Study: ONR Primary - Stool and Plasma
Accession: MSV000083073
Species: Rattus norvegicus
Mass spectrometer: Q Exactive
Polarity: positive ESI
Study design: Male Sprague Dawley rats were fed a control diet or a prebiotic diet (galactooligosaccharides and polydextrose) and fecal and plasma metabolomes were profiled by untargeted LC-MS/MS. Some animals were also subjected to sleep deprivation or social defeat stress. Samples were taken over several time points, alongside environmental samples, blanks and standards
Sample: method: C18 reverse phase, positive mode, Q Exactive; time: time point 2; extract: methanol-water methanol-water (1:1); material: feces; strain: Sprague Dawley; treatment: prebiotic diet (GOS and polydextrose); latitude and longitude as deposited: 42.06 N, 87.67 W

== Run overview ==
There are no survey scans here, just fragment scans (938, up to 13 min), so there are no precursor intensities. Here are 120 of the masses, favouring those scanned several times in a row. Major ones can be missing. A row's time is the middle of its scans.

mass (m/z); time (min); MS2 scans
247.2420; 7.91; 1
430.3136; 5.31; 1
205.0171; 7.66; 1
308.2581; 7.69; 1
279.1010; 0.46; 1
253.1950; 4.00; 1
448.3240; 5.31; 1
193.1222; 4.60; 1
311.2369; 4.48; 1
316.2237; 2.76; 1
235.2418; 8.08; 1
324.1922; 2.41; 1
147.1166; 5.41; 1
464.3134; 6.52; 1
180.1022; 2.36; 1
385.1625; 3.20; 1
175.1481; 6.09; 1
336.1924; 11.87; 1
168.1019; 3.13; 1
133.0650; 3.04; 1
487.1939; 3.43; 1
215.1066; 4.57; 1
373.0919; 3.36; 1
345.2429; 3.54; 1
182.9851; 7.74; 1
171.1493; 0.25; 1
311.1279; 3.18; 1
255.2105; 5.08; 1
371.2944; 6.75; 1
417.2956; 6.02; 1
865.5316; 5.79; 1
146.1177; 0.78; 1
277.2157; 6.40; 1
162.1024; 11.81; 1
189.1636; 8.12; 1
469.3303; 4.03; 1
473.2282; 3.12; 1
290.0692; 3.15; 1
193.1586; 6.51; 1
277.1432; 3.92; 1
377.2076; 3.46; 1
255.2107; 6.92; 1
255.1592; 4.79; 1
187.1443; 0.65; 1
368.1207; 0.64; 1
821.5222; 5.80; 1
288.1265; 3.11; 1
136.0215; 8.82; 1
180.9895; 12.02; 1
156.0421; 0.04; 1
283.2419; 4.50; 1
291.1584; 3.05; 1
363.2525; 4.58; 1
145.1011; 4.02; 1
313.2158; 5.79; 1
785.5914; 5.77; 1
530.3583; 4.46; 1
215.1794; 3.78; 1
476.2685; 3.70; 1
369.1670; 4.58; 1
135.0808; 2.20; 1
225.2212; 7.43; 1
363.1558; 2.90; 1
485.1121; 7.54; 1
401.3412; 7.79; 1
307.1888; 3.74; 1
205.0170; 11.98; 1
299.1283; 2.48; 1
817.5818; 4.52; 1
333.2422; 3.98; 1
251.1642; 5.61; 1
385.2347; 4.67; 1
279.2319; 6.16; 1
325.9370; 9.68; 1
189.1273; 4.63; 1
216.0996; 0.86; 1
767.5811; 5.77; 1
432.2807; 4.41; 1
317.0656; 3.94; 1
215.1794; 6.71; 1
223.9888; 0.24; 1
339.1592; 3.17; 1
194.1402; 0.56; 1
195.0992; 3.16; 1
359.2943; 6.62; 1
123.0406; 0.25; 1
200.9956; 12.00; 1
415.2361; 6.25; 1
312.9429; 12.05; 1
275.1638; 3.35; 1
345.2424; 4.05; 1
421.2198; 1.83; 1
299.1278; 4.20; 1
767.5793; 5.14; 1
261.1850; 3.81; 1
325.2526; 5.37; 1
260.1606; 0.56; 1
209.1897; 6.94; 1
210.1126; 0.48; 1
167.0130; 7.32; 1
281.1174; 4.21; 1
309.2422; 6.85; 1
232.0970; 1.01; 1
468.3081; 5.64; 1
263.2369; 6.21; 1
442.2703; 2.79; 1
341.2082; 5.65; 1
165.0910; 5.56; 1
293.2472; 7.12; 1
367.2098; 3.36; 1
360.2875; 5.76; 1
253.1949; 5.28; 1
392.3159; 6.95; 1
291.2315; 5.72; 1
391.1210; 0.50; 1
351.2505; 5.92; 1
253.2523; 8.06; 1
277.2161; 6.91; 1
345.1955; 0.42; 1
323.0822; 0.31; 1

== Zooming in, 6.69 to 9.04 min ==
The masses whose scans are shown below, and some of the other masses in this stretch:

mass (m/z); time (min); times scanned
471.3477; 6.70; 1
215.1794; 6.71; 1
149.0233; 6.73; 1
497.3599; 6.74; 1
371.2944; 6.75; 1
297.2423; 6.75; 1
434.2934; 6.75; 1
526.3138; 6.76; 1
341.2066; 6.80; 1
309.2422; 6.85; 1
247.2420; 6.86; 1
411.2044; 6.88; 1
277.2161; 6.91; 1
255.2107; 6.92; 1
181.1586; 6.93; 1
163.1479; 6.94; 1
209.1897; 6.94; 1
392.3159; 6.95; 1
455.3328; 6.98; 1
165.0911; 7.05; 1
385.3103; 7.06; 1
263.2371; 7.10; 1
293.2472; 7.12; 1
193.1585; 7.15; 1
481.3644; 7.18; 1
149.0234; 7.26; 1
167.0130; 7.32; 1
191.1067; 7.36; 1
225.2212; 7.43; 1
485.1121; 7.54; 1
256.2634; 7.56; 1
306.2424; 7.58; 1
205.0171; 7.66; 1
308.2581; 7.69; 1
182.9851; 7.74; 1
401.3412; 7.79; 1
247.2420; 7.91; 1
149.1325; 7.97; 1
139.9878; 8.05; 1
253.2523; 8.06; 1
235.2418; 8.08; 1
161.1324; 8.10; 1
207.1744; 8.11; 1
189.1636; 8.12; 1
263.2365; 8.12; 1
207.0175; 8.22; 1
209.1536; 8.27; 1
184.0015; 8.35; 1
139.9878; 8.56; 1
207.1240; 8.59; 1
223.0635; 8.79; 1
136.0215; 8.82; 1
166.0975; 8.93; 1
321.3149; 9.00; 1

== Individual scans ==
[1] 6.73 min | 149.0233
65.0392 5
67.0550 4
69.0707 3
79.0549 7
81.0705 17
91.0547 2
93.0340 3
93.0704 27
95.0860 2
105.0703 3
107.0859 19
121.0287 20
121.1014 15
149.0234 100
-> Ion formula C8H5O3+; adduct and structure open.

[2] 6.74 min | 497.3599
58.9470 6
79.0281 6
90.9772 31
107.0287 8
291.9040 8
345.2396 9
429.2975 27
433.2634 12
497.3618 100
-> Ion formula probably C30H50NaO4+. A better scan would help confirm this.

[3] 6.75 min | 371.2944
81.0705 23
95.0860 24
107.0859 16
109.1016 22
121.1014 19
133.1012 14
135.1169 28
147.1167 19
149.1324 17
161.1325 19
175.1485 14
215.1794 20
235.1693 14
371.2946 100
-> [M+H-2H2O]+ of C25H42O4; probably Methyl Deoxycholate, COC(=O)CCC(C)C1CCC2C3CCC4CC(O)CCC4(C)C3CC(O)C12C or a near isomer. Likely class: Steroids and steroid derivatives.
Peak formulas, by exact mass:
  81.0705: C6H9+
  95.0860: C7H11+
  107.0859: C8H11+
  109.1016: C8H13+
  121.1014: C9H13+
  133.1012: C10H13+
  135.1169: C10H15+
  147.1167: C11H15+
  149.1324: C11H17+
  161.1325: C12H17+
  175.1485: C13H19+
  215.1794: C16H23+
  235.1693: C15H23O2+
  371.2946: C25H39O2+ (precursor)
Ranked candidates:
  24% Methyl Deoxycholate, COC(=O)CCC(C)C1CCC2C3CCC4CC(O)CCC4(C)C3CC(O)C12C as [M+H-2H2O]+
  6% COC(=O)CCC(C)C1CCC2C3C(O)CC4CC(O)CCC4(C)C3CCC12C as [M+H-2H2O]+
  5% COC(=O)CCC(C)C1CCC2C3CCC4C=CCCC4(C)C3CC(O)C12C as [M+H-H2O]+
  5% COC(=O)CCC(C)C1CCC2C3CCC4CC(O)CCC4(C)C3C(O)CC12C as [M+H-2H2O]+
  3% CC(CCC(=O)O)C1(C)CCC2C3C(O)CC4CC(O)CCC4(C)C3CCC21C as [M+H-2H2O]+
  57% not listed

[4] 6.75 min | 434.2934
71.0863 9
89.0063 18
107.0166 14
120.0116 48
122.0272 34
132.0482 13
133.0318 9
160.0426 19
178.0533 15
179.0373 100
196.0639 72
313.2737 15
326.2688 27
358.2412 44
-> Tentatively CCCCCCCCCCCCCCCC(=O)NC(CSCC(O)CO)C(=O)O or a related isomer (C22H43NO5S, [M+H]+). Likely class: Carboxylic acids and derivatives.
Peak formulas, by exact mass:
  71.0863: C5H11+
  89.0063: C3H5OS+
  107.0166: C3H7O2S+
  120.0116: C3H6NO2S+
  122.0272: C3H8NO2S+
  132.0482: C5H10NOS+
  133.0318: C5H9O2S+
  160.0426: C6H10NO2S+
  178.0533: C6H12NO3S+
  179.0373: C6H11O4S+
  196.0639: C6H14NO4S+
  313.2737: C19H37O3+
  326.2688: C19H36NO3+
  358.2412: C19H36NO3S+ (C3H8O2 lost)

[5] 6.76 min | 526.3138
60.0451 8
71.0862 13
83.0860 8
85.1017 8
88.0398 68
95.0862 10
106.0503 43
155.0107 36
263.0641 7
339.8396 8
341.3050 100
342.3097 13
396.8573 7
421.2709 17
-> A weak lead: LPS 18:0, C24H48NO9P, [M+H]+.
Peak formulas, by exact mass:
  60.0451: C2H6NO+
  71.0862: C5H11+
  83.0860: C6H11+
  85.1017: C6H13+
  88.0398: C3H6NO2+
  95.0862: C7H11+
  106.0503: C3H8NO3+
  155.0107: C3H8O5P+
  341.3050: C21H41O3+
  421.2709: C21H42O6P+

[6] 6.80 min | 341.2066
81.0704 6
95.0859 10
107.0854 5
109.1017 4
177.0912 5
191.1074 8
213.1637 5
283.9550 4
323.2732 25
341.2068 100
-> Small ions: 109.1017 C8H13+, 107.0854 C8H11+, 95.0859 C7H11+, 81.0704 C6H9+.

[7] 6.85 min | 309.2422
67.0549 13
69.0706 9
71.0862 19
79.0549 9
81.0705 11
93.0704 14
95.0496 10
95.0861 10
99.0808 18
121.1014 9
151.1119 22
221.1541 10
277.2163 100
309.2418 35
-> Likely the lipid FA 18:3;O methyl ester (C19H32O3, [M+H]+).
Peak formulas, by exact mass:
  67.0549: C5H7+
  69.0706: C5H9+
  71.0862: C5H11+
  79.0549: C6H7+
  81.0705: C6H9+
  93.0704: C7H9+
  95.0496: C6H7O+
  95.0861: C7H11+
  99.0808: C6H11O+
  121.1014: C9H13+
  151.1119: C10H15O+
  221.1541: C14H21O2+ (C5H12O lost)
  277.2163: C18H29O2+ (CH4O lost)
  309.2418: C19H33O3+ (precursor)

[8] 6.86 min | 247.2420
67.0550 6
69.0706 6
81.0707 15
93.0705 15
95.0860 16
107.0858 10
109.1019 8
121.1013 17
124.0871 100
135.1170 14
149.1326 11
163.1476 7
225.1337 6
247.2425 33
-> Ion formula C18H31+; adduct and structure open.

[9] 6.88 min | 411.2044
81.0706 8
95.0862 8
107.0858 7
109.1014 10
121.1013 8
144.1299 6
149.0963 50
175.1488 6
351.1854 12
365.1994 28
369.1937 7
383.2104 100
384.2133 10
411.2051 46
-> Precursor loses CO to 383.2104, CH2O2 to 365.1994. Small ions: 149.0963 C10H13O+, 121.1013 C9H13+, 109.1014 C8H13+, 107.0858 C8H11+, 95.0862 C7H11+, 81.0706 C6H9+. Tentative formulas, best first: C21H32ClN2O4+ 0.21.

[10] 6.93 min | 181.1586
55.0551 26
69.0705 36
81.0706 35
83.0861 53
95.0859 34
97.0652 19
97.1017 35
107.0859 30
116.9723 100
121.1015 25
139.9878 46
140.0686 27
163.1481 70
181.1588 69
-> Ion formula C12H21O+; adduct and structure open.
Peak formulas, by exact mass:
  55.0551: C4H7+
  69.0705: C5H9+
  81.0706: C6H9+
  83.0861: C6H11+ (C6H10O lost)
  95.0859: C7H11+ (C5H10O lost)
  97.0652: C6H9O+ (C6H12 lost)
  97.1017: C7H13+ (C5H8O lost)
  107.0859: C8H11+ (C4H10O lost)
  121.1015: C9H13+ (C3H8O lost)
  163.1481: C12H19+ (H2O lost)
  181.1588: C12H21O+ (precursor)

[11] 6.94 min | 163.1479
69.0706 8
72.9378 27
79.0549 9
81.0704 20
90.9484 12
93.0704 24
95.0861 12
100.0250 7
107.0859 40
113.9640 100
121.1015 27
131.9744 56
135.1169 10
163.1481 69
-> Ion formula C12H19+; adduct and structure open.

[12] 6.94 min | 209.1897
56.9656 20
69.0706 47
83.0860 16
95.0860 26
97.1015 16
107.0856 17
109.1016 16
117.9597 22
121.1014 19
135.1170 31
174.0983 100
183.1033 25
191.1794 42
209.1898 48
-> Ion formula C14H25O+; adduct and structure open.
Peak formulas, by exact mass:
  69.0706: C5H9+
  83.0860: C6H11+
  95.0860: C7H11+
  97.1015: C7H13+
  107.0856: C8H11+
  109.1016: C8H13+
  121.1014: C9H13+ (C5H12O lost)
  135.1170: C10H15+ (C4H10O lost)
  191.1794: C14H23+ (H2O lost)
  209.1898: C14H25O+ (precursor)

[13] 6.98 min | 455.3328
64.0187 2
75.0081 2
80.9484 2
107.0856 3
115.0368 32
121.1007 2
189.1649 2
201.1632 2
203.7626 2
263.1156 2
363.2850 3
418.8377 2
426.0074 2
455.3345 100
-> C24H48NaO6+; most likely C24H48O6 as [M+Na]+. No structure assigned. Likely class: Fatty Acyls. A better scan would help confirm this.
Peak formulas, by exact mass:
  75.0081: C2H3O3+
  107.0856: C8H11+
  115.0368: C3H8NaO3+
  121.1007: C9H13+
  189.1649: C14H21+
  201.1632: C15H21+
  455.3345: C24H48NaO6+ (precursor)
Ranked candidates for C24H48O6 [M+Na]+:
  4% 2-hydroxypropyl 3-(2,3-dihydroxypropoxy)octadecanoate, CCCCCCCCCCCCCCCC(CC(=O)OCC(C)O)OCC(O)CO
  4% CC(C)CCCCCCCCCCCCCCC(=O)OCC(O)COCC(O)CO
  92% not listed

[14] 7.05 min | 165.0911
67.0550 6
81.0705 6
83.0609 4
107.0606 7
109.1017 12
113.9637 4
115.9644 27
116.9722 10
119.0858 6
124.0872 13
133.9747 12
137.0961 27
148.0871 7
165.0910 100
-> Ion formula probably C10H13O2+.

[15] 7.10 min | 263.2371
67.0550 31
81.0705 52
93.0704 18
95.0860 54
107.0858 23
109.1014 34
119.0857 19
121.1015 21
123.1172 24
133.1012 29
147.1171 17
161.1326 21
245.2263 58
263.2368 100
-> Ion formula C18H31O+; adduct and structure open. Likely class: Fatty Acyls.
Peak formulas, by exact mass:
  67.0550: C5H7+
  81.0705: C6H9+
  93.0704: C7H9+
  95.0860: C7H11+
  107.0858: C8H11+
  109.1014: C8H13+
  119.0857: C9H11+
  121.1015: C9H13+
  123.1172: C9H15+
  133.1012: C10H13+
  147.1171: C11H15+
  161.1326: C12H17+
  245.2263: C18H29+ (H2O lost)
  263.2368: C18H31O+ (precursor)

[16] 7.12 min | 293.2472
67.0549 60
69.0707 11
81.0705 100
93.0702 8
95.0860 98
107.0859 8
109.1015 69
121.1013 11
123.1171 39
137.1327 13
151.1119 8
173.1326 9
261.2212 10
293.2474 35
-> A weak lead: FA 18:3 methyl ester, C19H32O2, [M+H]+.
Peak formulas, by exact mass:
  67.0549: C5H7+
  69.0707: C5H9+
  81.0705: C6H9+
  93.0702: C7H9+
  95.0860: C7H11+
  107.0859: C8H11+
  109.1015: C8H13+
  121.1013: C9H13+
  123.1171: C9H15+
  137.1327: C10H17+
  151.1119: C10H15O+
  261.2212: C18H29O+ (CH4O lost)
  293.2474: C19H33O2+ (precursor)

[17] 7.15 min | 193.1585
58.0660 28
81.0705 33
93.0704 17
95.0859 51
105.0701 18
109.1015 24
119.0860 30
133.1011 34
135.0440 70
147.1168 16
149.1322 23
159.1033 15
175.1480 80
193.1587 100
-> C13H21O+; most likely C13H20O as [M+H]+. No structure assigned.
Peak formulas, by exact mass:
  81.0705: C6H9+
  93.0704: C7H9+
  95.0859: C7H11+ (C6H10O lost)
  105.0701: C8H9+ (C5H12O lost)
  109.1015: C8H13+ (C5H8O lost)
  119.0860: C9H11+ (C4H10O lost)
  133.1011: C10H13+ (C3H8O lost)
  147.1168: C11H15+ (C2H6O lost)
  149.1322: C11H17+ (C2H4O lost)
  175.1480: C13H19+ (H2O lost)
  193.1587: C13H21O+ (precursor)

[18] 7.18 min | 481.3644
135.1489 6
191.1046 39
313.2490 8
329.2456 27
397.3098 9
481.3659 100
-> C30H50NaO3+; most likely C30H50O3 as [M+Na]+. No structure assigned.
Peak formulas, by exact mass:
  191.1046: C10H16NaO2+
  329.2456: C20H34NaO2+
  481.3659: C30H50NaO3+ (precursor)

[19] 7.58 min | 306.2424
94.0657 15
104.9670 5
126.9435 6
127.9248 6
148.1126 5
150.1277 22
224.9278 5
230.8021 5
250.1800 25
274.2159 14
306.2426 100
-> Ion formula C19H32NO2+; adduct and structure open.
Peak formulas, by exact mass:
  94.0657: C6H8N+
  148.1126: C10H14N+
  150.1277: C10H16N+
  250.1800: C15H24NO2+ (C4H8 lost)
  274.2159: C18H28NO+ (CH4O lost)
  306.2426: C19H32NO2+ (precursor)

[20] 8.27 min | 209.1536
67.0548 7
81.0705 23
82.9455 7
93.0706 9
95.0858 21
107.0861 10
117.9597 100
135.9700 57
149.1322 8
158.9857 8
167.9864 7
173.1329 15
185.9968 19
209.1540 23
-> Ion formula probably C13H21O2+. Some main peaks are unassigned, so the spectrum may be mixed.

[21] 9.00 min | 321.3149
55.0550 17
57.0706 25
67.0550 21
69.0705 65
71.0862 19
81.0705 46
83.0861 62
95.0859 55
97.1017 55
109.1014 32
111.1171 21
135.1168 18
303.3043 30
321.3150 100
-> Ion formula C22H41O+; adduct and structure open. Likely class: Fatty Acyls.
Peak formulas, by exact mass:
  55.0550: C4H7+
  57.0706: C4H9+
  67.0550: C5H7+
  69.0705: C5H9+
  71.0862: C5H11+
  81.0705: C6H9+
  83.0861: C6H11+
  95.0859: C7H11+
  97.1017: C7H13+
  109.1014: C8H13+
  111.1171: C8H15+
  135.1168: C10H15+
  303.3043: C22H39+ (H2O lost)
  321.3150: C22H41O+ (precursor)

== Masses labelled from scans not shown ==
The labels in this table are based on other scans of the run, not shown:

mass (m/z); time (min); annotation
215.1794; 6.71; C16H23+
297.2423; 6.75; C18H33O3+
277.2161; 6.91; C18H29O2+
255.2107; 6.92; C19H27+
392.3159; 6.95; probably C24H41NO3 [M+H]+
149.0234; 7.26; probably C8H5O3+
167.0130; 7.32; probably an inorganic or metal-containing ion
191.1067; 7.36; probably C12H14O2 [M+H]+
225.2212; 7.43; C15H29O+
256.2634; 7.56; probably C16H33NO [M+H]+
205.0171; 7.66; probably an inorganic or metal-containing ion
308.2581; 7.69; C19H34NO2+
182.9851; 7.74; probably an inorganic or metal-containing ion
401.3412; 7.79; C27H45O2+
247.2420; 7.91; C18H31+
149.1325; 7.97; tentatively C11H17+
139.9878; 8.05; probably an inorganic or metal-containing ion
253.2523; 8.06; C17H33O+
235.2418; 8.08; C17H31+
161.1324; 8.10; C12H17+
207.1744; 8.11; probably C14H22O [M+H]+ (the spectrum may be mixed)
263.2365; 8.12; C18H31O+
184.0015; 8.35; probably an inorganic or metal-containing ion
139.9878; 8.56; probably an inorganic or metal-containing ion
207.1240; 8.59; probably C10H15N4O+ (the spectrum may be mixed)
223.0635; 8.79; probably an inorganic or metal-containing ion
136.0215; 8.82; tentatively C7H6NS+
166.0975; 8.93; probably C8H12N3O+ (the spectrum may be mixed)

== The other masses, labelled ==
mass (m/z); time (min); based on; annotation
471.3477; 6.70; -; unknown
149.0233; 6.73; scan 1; probably C8H5O3+
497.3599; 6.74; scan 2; tentatively C30H50NaO4+
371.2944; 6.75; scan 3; likely Methyl Deoxycholate or an isomer, C25H42O4 [M+H-2H2O]+
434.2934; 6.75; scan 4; tentatively CCCCCCCCCCCCCCCC(=O)NC(CSCC(O)CO)C(=O)O or an isomer, C22H43NO5S [M+H]+
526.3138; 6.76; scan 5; tentatively LPS 18:0, C24H48NO9P [M+H]+
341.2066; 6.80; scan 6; unknown
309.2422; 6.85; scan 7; likely FA 18:3;O methyl ester, C19H32O3 [M+H]+
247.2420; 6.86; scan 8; probably C18H31+
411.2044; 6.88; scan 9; unknown
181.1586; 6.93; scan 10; C12H21O+
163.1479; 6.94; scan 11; probably C12H19+
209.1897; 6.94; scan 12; C14H25O+
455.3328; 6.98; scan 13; probably C24H48O6 [M+Na]+
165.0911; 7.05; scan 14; tentatively C10H13O2+
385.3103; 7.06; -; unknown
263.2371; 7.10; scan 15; C18H31O+
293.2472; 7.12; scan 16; tentatively FA 18:3 methyl ester, C19H32O2 [M+H]+
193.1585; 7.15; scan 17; probably C13H20O [M+H]+
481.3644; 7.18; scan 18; probably C30H50O3 [M+Na]+
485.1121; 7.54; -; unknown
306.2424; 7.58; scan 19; C19H32NO2+
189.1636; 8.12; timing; probably [M+H-H2O]+ of the molecule that gives 207.1744 (C14H22O)
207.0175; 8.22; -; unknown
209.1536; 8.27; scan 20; tentatively C13H21O2+ (the spectrum may be mixed)
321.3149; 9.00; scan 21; C22H41O+

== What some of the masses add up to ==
- At 8.11 min, 2 masses probably come from one molecule, C14H22O: 207.1744 [M+H]+ and 189.1636 [M+H-H2O]+.